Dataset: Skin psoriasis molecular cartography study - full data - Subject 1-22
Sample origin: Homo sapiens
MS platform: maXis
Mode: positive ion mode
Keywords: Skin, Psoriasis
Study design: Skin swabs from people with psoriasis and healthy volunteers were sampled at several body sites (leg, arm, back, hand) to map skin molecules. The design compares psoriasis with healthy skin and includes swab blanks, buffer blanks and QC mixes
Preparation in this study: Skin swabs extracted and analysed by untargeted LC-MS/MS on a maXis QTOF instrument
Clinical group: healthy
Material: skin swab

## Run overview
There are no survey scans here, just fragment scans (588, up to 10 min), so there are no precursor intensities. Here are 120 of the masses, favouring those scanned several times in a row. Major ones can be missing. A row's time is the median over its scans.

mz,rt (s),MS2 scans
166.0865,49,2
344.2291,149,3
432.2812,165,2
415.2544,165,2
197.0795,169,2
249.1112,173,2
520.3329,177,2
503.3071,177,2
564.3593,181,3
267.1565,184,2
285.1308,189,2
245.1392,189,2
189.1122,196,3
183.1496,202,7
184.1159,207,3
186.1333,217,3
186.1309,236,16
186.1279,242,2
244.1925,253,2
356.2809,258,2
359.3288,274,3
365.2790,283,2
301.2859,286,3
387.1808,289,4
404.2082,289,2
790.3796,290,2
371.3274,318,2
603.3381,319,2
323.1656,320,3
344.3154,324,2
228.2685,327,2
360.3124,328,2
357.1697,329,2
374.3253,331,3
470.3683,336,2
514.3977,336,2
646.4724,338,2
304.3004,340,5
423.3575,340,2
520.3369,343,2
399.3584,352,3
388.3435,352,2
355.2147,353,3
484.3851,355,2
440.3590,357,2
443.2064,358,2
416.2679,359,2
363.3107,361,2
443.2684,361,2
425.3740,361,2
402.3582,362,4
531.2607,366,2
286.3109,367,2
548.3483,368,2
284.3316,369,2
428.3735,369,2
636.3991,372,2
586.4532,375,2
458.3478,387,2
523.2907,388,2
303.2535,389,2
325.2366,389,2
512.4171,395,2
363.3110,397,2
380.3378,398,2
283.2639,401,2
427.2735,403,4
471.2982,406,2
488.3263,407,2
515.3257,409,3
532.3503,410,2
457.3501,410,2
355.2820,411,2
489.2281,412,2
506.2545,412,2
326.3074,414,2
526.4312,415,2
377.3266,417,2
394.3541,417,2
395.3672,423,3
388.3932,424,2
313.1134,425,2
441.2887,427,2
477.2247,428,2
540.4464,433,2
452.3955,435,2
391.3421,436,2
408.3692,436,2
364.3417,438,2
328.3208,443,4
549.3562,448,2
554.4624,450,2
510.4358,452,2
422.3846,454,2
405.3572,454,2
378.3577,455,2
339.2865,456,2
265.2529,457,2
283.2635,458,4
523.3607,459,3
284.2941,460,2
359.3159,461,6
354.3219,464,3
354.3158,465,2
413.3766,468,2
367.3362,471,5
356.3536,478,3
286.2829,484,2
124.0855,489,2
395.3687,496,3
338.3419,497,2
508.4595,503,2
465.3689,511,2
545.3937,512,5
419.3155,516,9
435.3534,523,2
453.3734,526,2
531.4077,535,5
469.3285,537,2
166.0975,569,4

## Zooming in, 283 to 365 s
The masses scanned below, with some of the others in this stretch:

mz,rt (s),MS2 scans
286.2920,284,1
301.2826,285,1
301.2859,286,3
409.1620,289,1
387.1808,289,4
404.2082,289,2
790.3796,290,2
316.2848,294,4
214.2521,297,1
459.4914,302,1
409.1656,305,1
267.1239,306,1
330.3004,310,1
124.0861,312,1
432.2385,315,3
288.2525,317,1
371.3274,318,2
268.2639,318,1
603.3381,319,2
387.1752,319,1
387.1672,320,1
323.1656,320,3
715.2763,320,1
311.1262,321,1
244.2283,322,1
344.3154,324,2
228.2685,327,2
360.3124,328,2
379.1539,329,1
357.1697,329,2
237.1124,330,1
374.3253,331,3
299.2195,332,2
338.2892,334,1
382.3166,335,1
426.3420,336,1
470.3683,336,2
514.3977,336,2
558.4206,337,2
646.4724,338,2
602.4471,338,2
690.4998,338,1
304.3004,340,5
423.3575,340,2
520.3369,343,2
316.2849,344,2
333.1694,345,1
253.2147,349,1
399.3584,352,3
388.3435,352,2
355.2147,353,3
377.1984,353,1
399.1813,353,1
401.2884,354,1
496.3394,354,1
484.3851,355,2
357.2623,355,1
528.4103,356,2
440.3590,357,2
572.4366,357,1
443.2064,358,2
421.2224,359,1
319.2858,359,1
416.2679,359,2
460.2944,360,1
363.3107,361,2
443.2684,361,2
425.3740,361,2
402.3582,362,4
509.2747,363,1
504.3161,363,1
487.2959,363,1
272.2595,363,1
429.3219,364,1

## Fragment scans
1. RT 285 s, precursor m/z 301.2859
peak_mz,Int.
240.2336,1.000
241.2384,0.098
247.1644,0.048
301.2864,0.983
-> Best ion formula, uncertain: C17H37N2O2+. Confidence 0.63.
Ranked candidates for C17H36N2O2 [M+H]+:
  lauramidopropyl dimethylamine oxide, CCCCCCCCCCCC(=O)NCCC[N+](C)(C)[O-] (46%)
  not listed (54%)
Peak assignments:
  m/z 301.2864 C17H37N2O2+ (precursor)
  m/z 240.2336 C15H30NO+ loss of C2H7NO

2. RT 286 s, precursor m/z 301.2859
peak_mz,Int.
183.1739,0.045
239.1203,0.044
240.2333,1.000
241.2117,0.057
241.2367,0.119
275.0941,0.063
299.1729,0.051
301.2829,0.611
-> Best ion formula, uncertain: C17H37N2O2+. Confidence 0.51.
Peak assignments:
  m/z 301.2829 C17H37N2O2+ (precursor)
  m/z 240.2333 C15H30NO+ loss of C2H7NO
  m/z 183.1739 C12H23O+ loss of C5H14N2O

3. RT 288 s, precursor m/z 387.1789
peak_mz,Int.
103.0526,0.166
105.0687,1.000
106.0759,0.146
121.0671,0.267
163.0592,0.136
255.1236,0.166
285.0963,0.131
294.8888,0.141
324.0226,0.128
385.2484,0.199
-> Tentatively Cc1ccc(C2OC3COC(c4ccc(C)cc4)OC3C(C(O)CO)O2)cc1 (C22H26O6, [M+H]+). Confidence 0.66.
Ranked candidates for C22H26O6 [M+H]+:
  Cc1ccc(C2OC3COC(c4ccc(C)cc4)OC3C(C(O)CO)O2)cc1 (66%)
  not listed (34%)
Peak assignments:
  m/z 255.1236 C13H19O5+ loss of C9H8O
  m/z 163.0592 C6H11O5+
  m/z 105.0687 C8H9+

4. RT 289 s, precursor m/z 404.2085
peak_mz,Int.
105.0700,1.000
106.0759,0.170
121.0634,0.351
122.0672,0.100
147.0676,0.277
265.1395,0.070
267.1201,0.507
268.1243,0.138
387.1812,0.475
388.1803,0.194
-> Appears at about the same time as scan 3, and the two masses fit one molecule, C22H26O6, as [M+H]+ there and [M+NH4]+ here. The ion is then C22H30NO6+.
Peak assignments:
  m/z 387.1812 C22H27O6+ loss of NH3
  m/z 147.0676 C9H9NO+•
  m/z 121.0634 C8H9O+
  m/z 105.0700 C8H9+

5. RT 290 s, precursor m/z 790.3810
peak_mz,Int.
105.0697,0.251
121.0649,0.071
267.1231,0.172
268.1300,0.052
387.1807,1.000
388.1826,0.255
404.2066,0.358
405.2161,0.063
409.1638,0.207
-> Comes out with scan 3, and together they fit one molecule, C22H26O6, as [M+H]+ there and [2M+NH4]+ here. That would make the ion C44H56NO12+.
Peak assignments:
  m/z 409.1638 C24H25O6+
  m/z 404.2066 C22H30NO6+
  m/z 387.1807 C22H27O6+
  m/z 267.1231 C14H19O5+
  m/z 121.0649 C8H9O+
  m/z 105.0697 C8H9+

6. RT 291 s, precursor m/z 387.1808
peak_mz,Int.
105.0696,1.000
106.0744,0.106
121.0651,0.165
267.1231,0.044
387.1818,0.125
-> Tentatively Cc1ccc(C2OC3COC(c4ccc(C)cc4)OC3C(C(O)CO)O2)cc1 (C22H26O6, [M+H]+). Confidence 0.50.
Ranked candidates for C22H26O6 [M+H]+:
  Cc1ccc(C2OC3COC(c4ccc(C)cc4)OC3C(C(O)CO)O2)cc1 (50%)
  Cc1ccc(C2OCC(C3OC(c4ccc(C)cc4)OC3C(O)CO)O2)cc1 (5%)
  Cc1ccc(C2OCC(C(O)C(O)C3COC(c4ccc(C)cc4)O3)O2)cc1 (4%)
  not listed (41%)
Peak assignments:
  m/z 387.1818 C22H27O6+ (precursor)
  m/z 267.1231 C14H19O5+ loss of C8H8O
  m/z 121.0651 C8H9O+
  m/z 105.0696 C8H9+

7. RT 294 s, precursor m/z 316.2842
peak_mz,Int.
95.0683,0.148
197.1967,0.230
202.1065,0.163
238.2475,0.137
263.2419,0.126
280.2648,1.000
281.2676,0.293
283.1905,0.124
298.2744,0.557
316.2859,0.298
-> Likely formula C18H37NO3 ([M+H]+, ion C18H38NO3+). Confidence 0.74.
Peak assignments:
  m/z 316.2859 C18H38NO3+ (precursor)
  m/z 298.2744 C18H36NO2+ loss of H2O
  m/z 280.2648 C18H34NO+ loss of 2 H2O

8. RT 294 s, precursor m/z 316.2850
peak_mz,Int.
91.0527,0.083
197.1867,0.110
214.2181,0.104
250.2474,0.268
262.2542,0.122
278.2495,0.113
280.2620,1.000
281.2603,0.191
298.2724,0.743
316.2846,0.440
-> Likely formula C18H37NO3 ([M+H]+, ion C18H38NO3+). Confidence 0.78.
Peak assignments:
  m/z 316.2846 C18H38NO3+ (precursor)
  m/z 298.2724 C18H36NO2+ loss of H2O
  m/z 280.2620 C18H34NO+ loss of 2 H2O
  m/z 262.2542 C18H32N+ loss of 3 H2O

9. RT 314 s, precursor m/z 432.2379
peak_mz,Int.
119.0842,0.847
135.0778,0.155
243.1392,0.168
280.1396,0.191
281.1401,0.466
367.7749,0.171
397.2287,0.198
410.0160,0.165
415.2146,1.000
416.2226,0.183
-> The ion is C24H34NO6+. A better scan would help confirm this.

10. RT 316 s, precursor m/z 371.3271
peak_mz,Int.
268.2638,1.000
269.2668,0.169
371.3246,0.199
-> Best ion formula, uncertain: C21H43N2O3+. Confidence 0.77.
Peak assignments:
  m/z 371.3246 C21H43N2O3+ (precursor)
  m/z 268.2638 C17H34NO+ loss of C4H9NO2

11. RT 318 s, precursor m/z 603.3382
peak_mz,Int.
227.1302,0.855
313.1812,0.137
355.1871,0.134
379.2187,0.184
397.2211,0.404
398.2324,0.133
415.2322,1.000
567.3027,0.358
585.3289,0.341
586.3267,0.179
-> Best ion formula, uncertain: C30H51O12+. A better scan would help confirm this.

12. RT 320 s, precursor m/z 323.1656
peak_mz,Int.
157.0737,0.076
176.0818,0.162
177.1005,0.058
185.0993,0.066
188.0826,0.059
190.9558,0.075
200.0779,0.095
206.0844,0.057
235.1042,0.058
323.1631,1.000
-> Best ion formula, uncertain: C21H23O3+. A better scan would help confirm this.

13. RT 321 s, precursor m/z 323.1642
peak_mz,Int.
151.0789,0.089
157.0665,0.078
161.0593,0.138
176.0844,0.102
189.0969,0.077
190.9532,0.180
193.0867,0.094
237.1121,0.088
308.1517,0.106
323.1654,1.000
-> The ion is C21H23O3+. A better scan would help confirm this.

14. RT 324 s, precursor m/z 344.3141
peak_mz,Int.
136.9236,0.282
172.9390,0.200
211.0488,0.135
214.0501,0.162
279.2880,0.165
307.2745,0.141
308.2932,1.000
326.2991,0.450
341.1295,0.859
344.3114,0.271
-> The ion is C20H42NO3+. Much of the strong signal is not assigned to this ion.

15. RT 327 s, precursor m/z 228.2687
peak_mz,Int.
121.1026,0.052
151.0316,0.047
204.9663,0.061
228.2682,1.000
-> The ion is C15H34N+. A better scan would help confirm this.

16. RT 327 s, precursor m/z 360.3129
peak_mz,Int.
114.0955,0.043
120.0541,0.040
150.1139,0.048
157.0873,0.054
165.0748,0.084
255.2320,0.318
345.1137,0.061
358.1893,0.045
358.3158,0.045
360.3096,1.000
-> Best ion formula, uncertain: C20H42NO4+. A better scan would help confirm this.

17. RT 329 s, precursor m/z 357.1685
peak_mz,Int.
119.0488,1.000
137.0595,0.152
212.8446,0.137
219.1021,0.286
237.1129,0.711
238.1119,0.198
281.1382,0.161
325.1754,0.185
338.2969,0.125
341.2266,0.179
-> Best ion formula, uncertain: C21H25O5+. Confidence 0.61.
Peak assignments:
  m/z 281.1382 C15H21O5+ loss of C6H4
  m/z 237.1129 C13H17O4+ loss of C8H8O
  m/z 219.1021 C13H15O3+ loss of C8H10O2
  m/z 137.0595 C8H9O2+
  m/z 119.0488 C8H7O+

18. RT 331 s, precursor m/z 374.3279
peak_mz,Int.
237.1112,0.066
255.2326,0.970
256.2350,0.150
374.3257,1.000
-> [M]+ of C21H44NO4; a weak lead is bis(2-hydroxyethyl)-methyl-(2-tetradecanoyloxyethyl)azanium, CCCCCCCCCCCCCC(=O)OCC[N+](C)(CCO)CCO or something close to it. Confidence 0.57.
Peak assignments:
  m/z 374.3257 C21H44NO4+ (precursor)
  m/z 255.2326 C16H31O2+ loss of C5H13NO2

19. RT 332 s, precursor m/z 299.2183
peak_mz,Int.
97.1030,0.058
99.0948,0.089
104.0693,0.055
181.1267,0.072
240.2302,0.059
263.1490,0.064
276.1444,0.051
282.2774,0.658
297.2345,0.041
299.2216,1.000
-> Best ion formula, uncertain: C15H32NaO4+. This ion alone may not settle the call.

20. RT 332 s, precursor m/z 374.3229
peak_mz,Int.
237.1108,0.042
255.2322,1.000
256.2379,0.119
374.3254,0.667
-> [M]+ of C21H44NO4; a weak lead is bis(2-hydroxyethyl)-methyl-(2-tetradecanoyloxyethyl)azanium, CCCCCCCCCCCCCC(=O)OCC[N+](C)(CCO)CCO or something close to it. Confidence 0.56.
Peak assignments:
  m/z 374.3254 C21H44NO4+ (precursor)
  m/z 255.2322 C16H31O2+ loss of C5H13NO2

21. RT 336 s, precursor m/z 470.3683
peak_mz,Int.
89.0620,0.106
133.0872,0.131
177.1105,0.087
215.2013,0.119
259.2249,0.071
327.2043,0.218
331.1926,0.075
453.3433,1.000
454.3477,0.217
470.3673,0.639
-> Best ion formula, uncertain: C23H52NO8+. This ion alone may not settle the call. Confidence 0.66.
Peak assignments:
  m/z 470.3673 C23H52NO8+ (precursor)
  m/z 453.3433 C23H49O8+ loss of NH3
  m/z 215.2013 C13H27O2+

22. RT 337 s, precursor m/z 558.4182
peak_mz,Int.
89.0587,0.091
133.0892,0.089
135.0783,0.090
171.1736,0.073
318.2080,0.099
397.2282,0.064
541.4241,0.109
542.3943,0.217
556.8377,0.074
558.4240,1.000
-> The ion is C27H60NO10+. A better scan would help confirm this.

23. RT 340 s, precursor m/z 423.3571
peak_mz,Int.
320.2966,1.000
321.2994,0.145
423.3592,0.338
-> Best ion formula, uncertain: C25H47N2O3+. A better scan would help confirm this. Confidence 0.72.
Ranked candidates for C25H46N2O3 [M+H]+:
  CCCCCC=CCC=CCCCCCCCC(=O)NCCC[N+](C)(C)CC(=O)[O-] (28%)
  not listed (72%)
Peak assignments:
  m/z 423.3592 C25H47N2O3+ (precursor)
  m/z 320.2966 C21H38NO+ loss of C4H9NO2

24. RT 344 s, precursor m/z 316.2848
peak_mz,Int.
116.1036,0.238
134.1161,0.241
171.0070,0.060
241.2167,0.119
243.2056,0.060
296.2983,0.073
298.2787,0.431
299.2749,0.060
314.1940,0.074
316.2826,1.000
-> The ion is C18H38NO3+. A better scan would help confirm this.

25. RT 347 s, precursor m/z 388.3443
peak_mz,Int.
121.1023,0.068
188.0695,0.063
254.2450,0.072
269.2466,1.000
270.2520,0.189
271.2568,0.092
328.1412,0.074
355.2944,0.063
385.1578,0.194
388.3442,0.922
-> The ion is C22H46NO4+. A better scan would help confirm this. Confidence 0.95.
Peak assignments:
  m/z 388.3442 C22H46NO4+ (precursor)
  m/z 269.2466 C17H33O2+ loss of C5H13NO2
  m/z 121.1023 C9H13+

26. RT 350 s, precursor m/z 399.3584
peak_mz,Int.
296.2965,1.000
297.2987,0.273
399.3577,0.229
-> Likely pendecamaine, CCCCCCCCCCCCCCCC(=O)NCCC[N+](C)(C)CC(=O)[O-] or a close isomer (C23H46N2O3, [M+H]+). A better scan would help confirm this. Confidence 0.76.
Peak assignments:
  m/z 399.3577 C23H47N2O3+ (precursor)
  m/z 296.2965 C19H38NO+ loss of C4H9NO2

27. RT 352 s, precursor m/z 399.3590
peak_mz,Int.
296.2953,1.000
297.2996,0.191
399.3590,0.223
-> Likely pendecamaine, CCCCCCCCCCCCCCCC(=O)NCCC[N+](C)(C)CC(=O)[O-] or a close isomer (C23H46N2O3, [M+H]+). Confidence 0.80. Class: Carboxylic acids and derivatives.
Peak assignments:
  m/z 399.3590 C23H47N2O3+ (precursor)
  m/z 296.2953 C19H38NO+ loss of C4H9NO2

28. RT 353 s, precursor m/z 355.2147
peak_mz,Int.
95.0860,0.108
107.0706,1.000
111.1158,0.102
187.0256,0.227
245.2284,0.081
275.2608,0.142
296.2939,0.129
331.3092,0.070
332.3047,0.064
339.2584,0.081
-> Best ion formula, uncertain: C16H35O6S+. Confidence 0.65.
Ranked candidates for C16H34O6S [M+H]+:
  2-(2-dodecoxyethoxy)ethyl hydrogen sulfate, CCCCCCCCCCCCOCCOCCOS(=O)(=O)O (46%)
  dodecyl 2-(2-hydroxyethoxy)ethyl sulfate, CCCCCCCCCCCCOS(=O)(=O)OCCOCCO (7%)
  not listed (47%)
Peak assignments:
  m/z 187.0256 C4H11O6S+ loss of C12H24
  m/z 111.1158 C8H15+
  m/z 107.0706 C4H11O3+
  m/z 95.0860 C7H11+

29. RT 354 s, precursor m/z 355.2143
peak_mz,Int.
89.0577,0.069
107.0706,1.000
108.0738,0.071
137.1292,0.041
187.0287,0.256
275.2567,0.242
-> Likely formula C16H34O6S ([M+H]+, ion C16H35O6S+). This ion alone may not settle the call. Confidence 0.77.
Peak assignments:
  m/z 275.2567 C16H35O3+ loss of SO3
  m/z 107.0706 C4H11O3+

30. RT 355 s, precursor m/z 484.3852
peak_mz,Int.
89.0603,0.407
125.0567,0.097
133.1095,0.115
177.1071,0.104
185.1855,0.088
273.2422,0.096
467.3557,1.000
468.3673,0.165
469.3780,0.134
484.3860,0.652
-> [M+NH4]+ of C24H50O8; a weak lead is CCCCCCCCCCOCCOCCOCCOCCOCCOCCOCCO or something close to it. Confidence 0.52. Class: Organooxygen compounds. A better scan would help confirm this.
Peak assignments:
  m/z 484.3860 C24H54NO8+ (precursor)
  m/z 467.3557 C24H51O8+ loss of NH3
  m/z 89.0603 C4H9O2+

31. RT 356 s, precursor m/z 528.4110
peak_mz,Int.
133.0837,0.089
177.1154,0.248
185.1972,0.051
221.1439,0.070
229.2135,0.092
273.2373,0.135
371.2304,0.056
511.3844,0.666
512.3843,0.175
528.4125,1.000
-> Best ion formula, uncertain: C26H58NO9+. A better scan would help confirm this. Confidence 0.77.
Peak assignments:
  m/z 528.4125 C26H58NO9+ (precursor)
  m/z 511.3844 C26H55O9+ loss of NH3
  m/z 177.1154 C11H15NO+•

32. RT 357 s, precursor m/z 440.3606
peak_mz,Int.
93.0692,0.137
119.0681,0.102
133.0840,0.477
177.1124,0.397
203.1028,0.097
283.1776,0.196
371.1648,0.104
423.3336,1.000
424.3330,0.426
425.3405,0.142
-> Likely formula C22H46O7 ([M+NH4]+, ion C22H50NO7+). Confidence 0.82. Class: Organooxygen compounds. A better scan would help confirm this.
Ranked candidates for C22H46O7 [M+NH4]+:
  CCCCCCCCCCOCCOCCOCCOCCOCCOCCO (49%)
  CC(C)CCCCCCCOCCOCCOCCOCCOCCOCCO (4%)
  not listed (47%)
Peak assignments:
  m/z 423.3336 C22H47O7+ loss of NH3
  m/z 177.1124 C8H17O4+
  m/z 93.0692 C7H9+

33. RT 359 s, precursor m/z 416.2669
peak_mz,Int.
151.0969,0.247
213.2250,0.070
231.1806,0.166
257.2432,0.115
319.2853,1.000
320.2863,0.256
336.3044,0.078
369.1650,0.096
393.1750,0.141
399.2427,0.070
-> Likely 2-[2-(2-dodecoxyethoxy)ethoxy]ethyl hydrogen sulfate, CCCCCCCCCCCCOCCOCCOCCOS(=O)(=O)O or a close isomer (C18H38O7S, [M+NH4]+). A better scan would help confirm this. Confidence 0.71.
Peak assignments:
  m/z 399.2427 C18H39O7S+ loss of NH3
  m/z 319.2853 C18H39O4+ loss of H3NO3S
  m/z 151.0969 C6H15O4+

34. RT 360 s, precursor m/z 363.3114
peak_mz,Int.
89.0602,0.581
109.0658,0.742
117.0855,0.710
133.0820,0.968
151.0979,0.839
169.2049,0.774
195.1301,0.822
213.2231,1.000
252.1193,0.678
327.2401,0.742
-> Small ions: 109.0658 C7H9O+, 89.0602 C4H9O2+.

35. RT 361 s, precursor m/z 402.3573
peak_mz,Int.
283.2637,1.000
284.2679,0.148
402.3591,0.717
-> Likely 2-hexadecanoyloxyethyl-bis(2-hydroxyethyl)-methylazanium, CCCCCCCCCCCCCCCC(=O)OCC[N+](C)(CCO)CCO or a close isomer (C23H48NO4, [M]+). Confidence 0.70.
Peak assignments:
  m/z 402.3591 C23H48NO4+ (precursor)
  m/z 283.2637 C18H35O2+ loss of C5H13NO2

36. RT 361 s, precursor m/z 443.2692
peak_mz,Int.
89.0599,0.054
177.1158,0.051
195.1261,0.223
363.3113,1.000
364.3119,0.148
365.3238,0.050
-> Likely CCCCCCCCCCCCOCCOCCOCCOCCOS(=O)(=O)O or a close isomer (C20H42O8S, [M+H]+). Confidence 0.75. Class: Organic sulfuric acids and derivatives.
Peak assignments:
  m/z 363.3113 C20H43O5+ loss of SO3
  m/z 89.0599 C4H9O2+

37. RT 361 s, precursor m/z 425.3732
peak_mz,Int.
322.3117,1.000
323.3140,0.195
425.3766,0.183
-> [M+H]+ of C25H48N2O3; a weak lead is CCCCCCCCC=CCCCCCCCC(=O)NCCC[N+](C)(C)CC(=O)[O-] or something close to it. A better scan would help confirm this. Confidence 0.52.
Peak assignments:
  m/z 425.3766 C25H49N2O3+ (precursor)
  m/z 322.3117 C21H40NO+ loss of C4H9NO2

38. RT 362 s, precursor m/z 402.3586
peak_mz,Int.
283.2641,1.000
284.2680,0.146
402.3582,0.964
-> Likely 2-hexadecanoyloxyethyl-bis(2-hydroxyethyl)-methylazanium, CCCCCCCCCCCCCCCC(=O)OCC[N+](C)(CCO)CCO or a close isomer (C23H48NO4, [M]+). Confidence 0.70.
Peak assignments:
  m/z 402.3582 C23H48NO4+ (precursor)
  m/z 283.2641 C18H35O2+ loss of C5H13NO2

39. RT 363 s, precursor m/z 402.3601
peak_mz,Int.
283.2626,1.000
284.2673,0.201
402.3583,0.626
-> Likely 2-hexadecanoyloxyethyl-bis(2-hydroxyethyl)-methylazanium, CCCCCCCCCCCCCCCC(=O)OCC[N+](C)(CCO)CCO or a close isomer (C23H48NO4, [M]+). Confidence 0.70.
Peak assignments:
  m/z 402.3583 C23H48NO4+ (precursor)
  m/z 283.2626 C18H35O2+ loss of C5H13NO2

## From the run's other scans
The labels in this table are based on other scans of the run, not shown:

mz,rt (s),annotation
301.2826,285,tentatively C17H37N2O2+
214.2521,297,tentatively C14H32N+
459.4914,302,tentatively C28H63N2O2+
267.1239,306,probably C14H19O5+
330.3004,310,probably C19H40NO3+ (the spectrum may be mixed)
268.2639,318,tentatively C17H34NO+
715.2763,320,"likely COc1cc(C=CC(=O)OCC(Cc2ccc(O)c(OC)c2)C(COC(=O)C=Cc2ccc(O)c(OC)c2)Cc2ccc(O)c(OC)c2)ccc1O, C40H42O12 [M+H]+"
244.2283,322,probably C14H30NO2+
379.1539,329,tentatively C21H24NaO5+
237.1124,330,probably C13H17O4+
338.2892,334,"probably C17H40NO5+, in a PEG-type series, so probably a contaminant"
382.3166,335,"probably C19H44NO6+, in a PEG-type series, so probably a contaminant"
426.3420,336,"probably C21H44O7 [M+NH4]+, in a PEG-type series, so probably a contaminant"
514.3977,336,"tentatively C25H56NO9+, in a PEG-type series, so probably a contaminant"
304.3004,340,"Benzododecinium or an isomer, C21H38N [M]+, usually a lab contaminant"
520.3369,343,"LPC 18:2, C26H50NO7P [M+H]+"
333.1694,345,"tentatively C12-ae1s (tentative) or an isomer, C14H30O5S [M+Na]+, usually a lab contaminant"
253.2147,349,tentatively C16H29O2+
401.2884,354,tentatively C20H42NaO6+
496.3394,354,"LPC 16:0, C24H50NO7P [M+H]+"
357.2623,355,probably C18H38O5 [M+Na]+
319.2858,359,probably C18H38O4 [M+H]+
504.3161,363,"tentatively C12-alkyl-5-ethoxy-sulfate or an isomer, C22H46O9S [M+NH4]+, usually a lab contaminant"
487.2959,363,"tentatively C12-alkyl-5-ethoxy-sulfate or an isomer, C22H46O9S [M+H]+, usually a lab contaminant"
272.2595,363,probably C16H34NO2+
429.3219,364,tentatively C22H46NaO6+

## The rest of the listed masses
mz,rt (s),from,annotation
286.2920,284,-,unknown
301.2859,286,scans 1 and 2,tentatively C17H37N2O2+
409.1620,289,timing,probably [M+Na]+ of the molecule that gives 387.1808 (C22H26O6)
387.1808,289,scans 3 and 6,"tentatively Cc1ccc(C2OC3COC(c4ccc(C)cc4)OC3C(C(O)CO)O2)cc1, C22H26O6 [M+H]+"
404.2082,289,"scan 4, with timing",probably [M+NH4]+ of the molecule that gives 387.1808 (C22H26O6)
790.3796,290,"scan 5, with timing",probably [2M+NH4]+ of the molecule that gives 387.1808 (C22H26O6)
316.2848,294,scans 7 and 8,probably C18H37NO3 [M+H]+
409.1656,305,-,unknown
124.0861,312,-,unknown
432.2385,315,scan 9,probably C24H34NO6+
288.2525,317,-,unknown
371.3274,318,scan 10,tentatively C21H43N2O3+
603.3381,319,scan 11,tentatively C30H51O12+
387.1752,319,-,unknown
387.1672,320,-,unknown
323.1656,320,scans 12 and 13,tentatively C21H23O3+
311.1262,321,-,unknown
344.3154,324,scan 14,probably C20H42NO3+ (the spectrum may be mixed)
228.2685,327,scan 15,probably C15H34N+
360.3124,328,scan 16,tentatively C20H42NO4+
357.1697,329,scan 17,tentatively C21H25O5+
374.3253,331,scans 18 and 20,"tentatively bis(2-hydroxyethyl)-methyl-(2-tetradecanoyloxyethyl)azanium or an isomer, C21H44NO4 [M]+, usually a lab contaminant"
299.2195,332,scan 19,tentatively C15H32NaO4+
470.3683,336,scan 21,"tentatively C23H52NO8+, in a PEG-type series, so probably a contaminant"
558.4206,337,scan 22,"probably C27H60NO10+, in a PEG-type series, so probably a contaminant"
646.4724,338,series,"probably an ethoxylated polymer, one of a series with steps of C2H4O"
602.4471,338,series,"probably an ethoxylated polymer, one of a series with steps of C2H4O"
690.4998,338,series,"probably an ethoxylated polymer, one of a series with steps of C2H4O"
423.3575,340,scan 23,tentatively C25H47N2O3+
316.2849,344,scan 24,probably C18H38NO3+
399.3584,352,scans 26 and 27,"likely pendecamaine or an isomer, C23H46N2O3 [M+H]+, usually a lab contaminant"
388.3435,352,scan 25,probably C22H46NO4+
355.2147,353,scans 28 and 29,probably C16H34O6S [M+H]+
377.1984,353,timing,probably [M+Na]+ of the molecule that gives 355.2147 (C16H34O6S)
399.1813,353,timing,probably [M+2Na-H]+ of the molecule that gives 355.2147 (C16H34O6S)
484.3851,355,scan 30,"tentatively CCCCCCCCCCOCCOCCOCCOCCOCCOCCOCCO or an isomer, C24H50O8 [M+NH4]+, usually a lab contaminant"
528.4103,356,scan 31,tentatively C26H58NO9+
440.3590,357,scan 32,probably C22H46O7 [M+NH4]+
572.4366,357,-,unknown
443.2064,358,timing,"probably [M+2Na-H]+ of the molecule that gives 416.2679 (C18H38O7S), usually a lab contaminant"
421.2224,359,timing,"probably [M+Na]+ of the molecule that gives 416.2679 (C18H38O7S), usually a lab contaminant"
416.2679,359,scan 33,"likely 2-[2-(2-dodecoxyethoxy)ethoxy]ethyl hydrogen sulfate or an isomer, C18H38O7S [M+NH4]+, usually a lab contaminant"
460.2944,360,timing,"probably [M+NH4]+ of the molecule that gives 443.2684 (likely CCCCCCCCCCCCOCCOCCOCCOCCOS(=O)(=O)O or an isomer), usually a lab contaminant"
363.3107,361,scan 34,unknown
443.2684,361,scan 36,"likely CCCCCCCCCCCCOCCOCCOCCOCCOS(=O)(=O)O or an isomer, C20H42O8S [M+H]+, usually a lab contaminant"
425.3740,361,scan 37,"tentatively CCCCCCCCC=CCCCCCCCC(=O)NCCC[N+](C)(C)CC(=O)[O-] or an isomer, C25H48N2O3 [M+H]+, usually a lab contaminant"
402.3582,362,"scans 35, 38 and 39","likely 2-hexadecanoyloxyethyl-bis(2-hydroxyethyl)-methylazanium or an isomer, C23H48NO4 [M]+, usually a lab contaminant"
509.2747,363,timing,"probably [M+Na]+ of the molecule that gives 487.2959 (tentatively C12-alkyl-5-ethoxy-sulfate or an isomer), usually a lab contaminant"

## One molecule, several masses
- At 289 s, 4 masses probably come from one molecule, tentatively Cc1ccc(C2OC3COC(c4ccc(C)cc4)OC3C(C(O)CO)O2)cc1 (C22H26O6): 387.1808 [M+H]+, 409.1620 [M+Na]+, 404.2082 [M+NH4]+ and 790.3796 [2M+NH4]+.
- At 353 s, 3 masses probably come from one molecule, C16H34O6S: 355.2147 [M+H]+, 377.1984 [M+Na]+ and 399.1813 [M+2Na-H]+.
- At 359 s, 3 masses probably come from one molecule, likely 2-[2-(2-dodecoxyethoxy)ethoxy]ethyl hydrogen sulfate or an isomer (C18H38O7S), usually a lab contaminant: 416.2679 [M+NH4]+, 421.2224 [M+Na]+ and 443.2064 [M+2Na-H]+.
- At 361 s, 2 masses probably come from one molecule, likely CCCCCCCCCCCCOCCOCCOCCOCCOS(=O)(=O)O or an isomer (C20H42O8S), usually a lab contaminant: 443.2684 [M+H]+ and 460.2944 [M+NH4]+.
- At 363 s, 2 masses probably come from one molecule, tentatively C12-alkyl-5-ethoxy-sulfate or an isomer (C22H46O9S), usually a lab contaminant: 487.2959 [M+H]+ and 509.2747 [M+Na]+.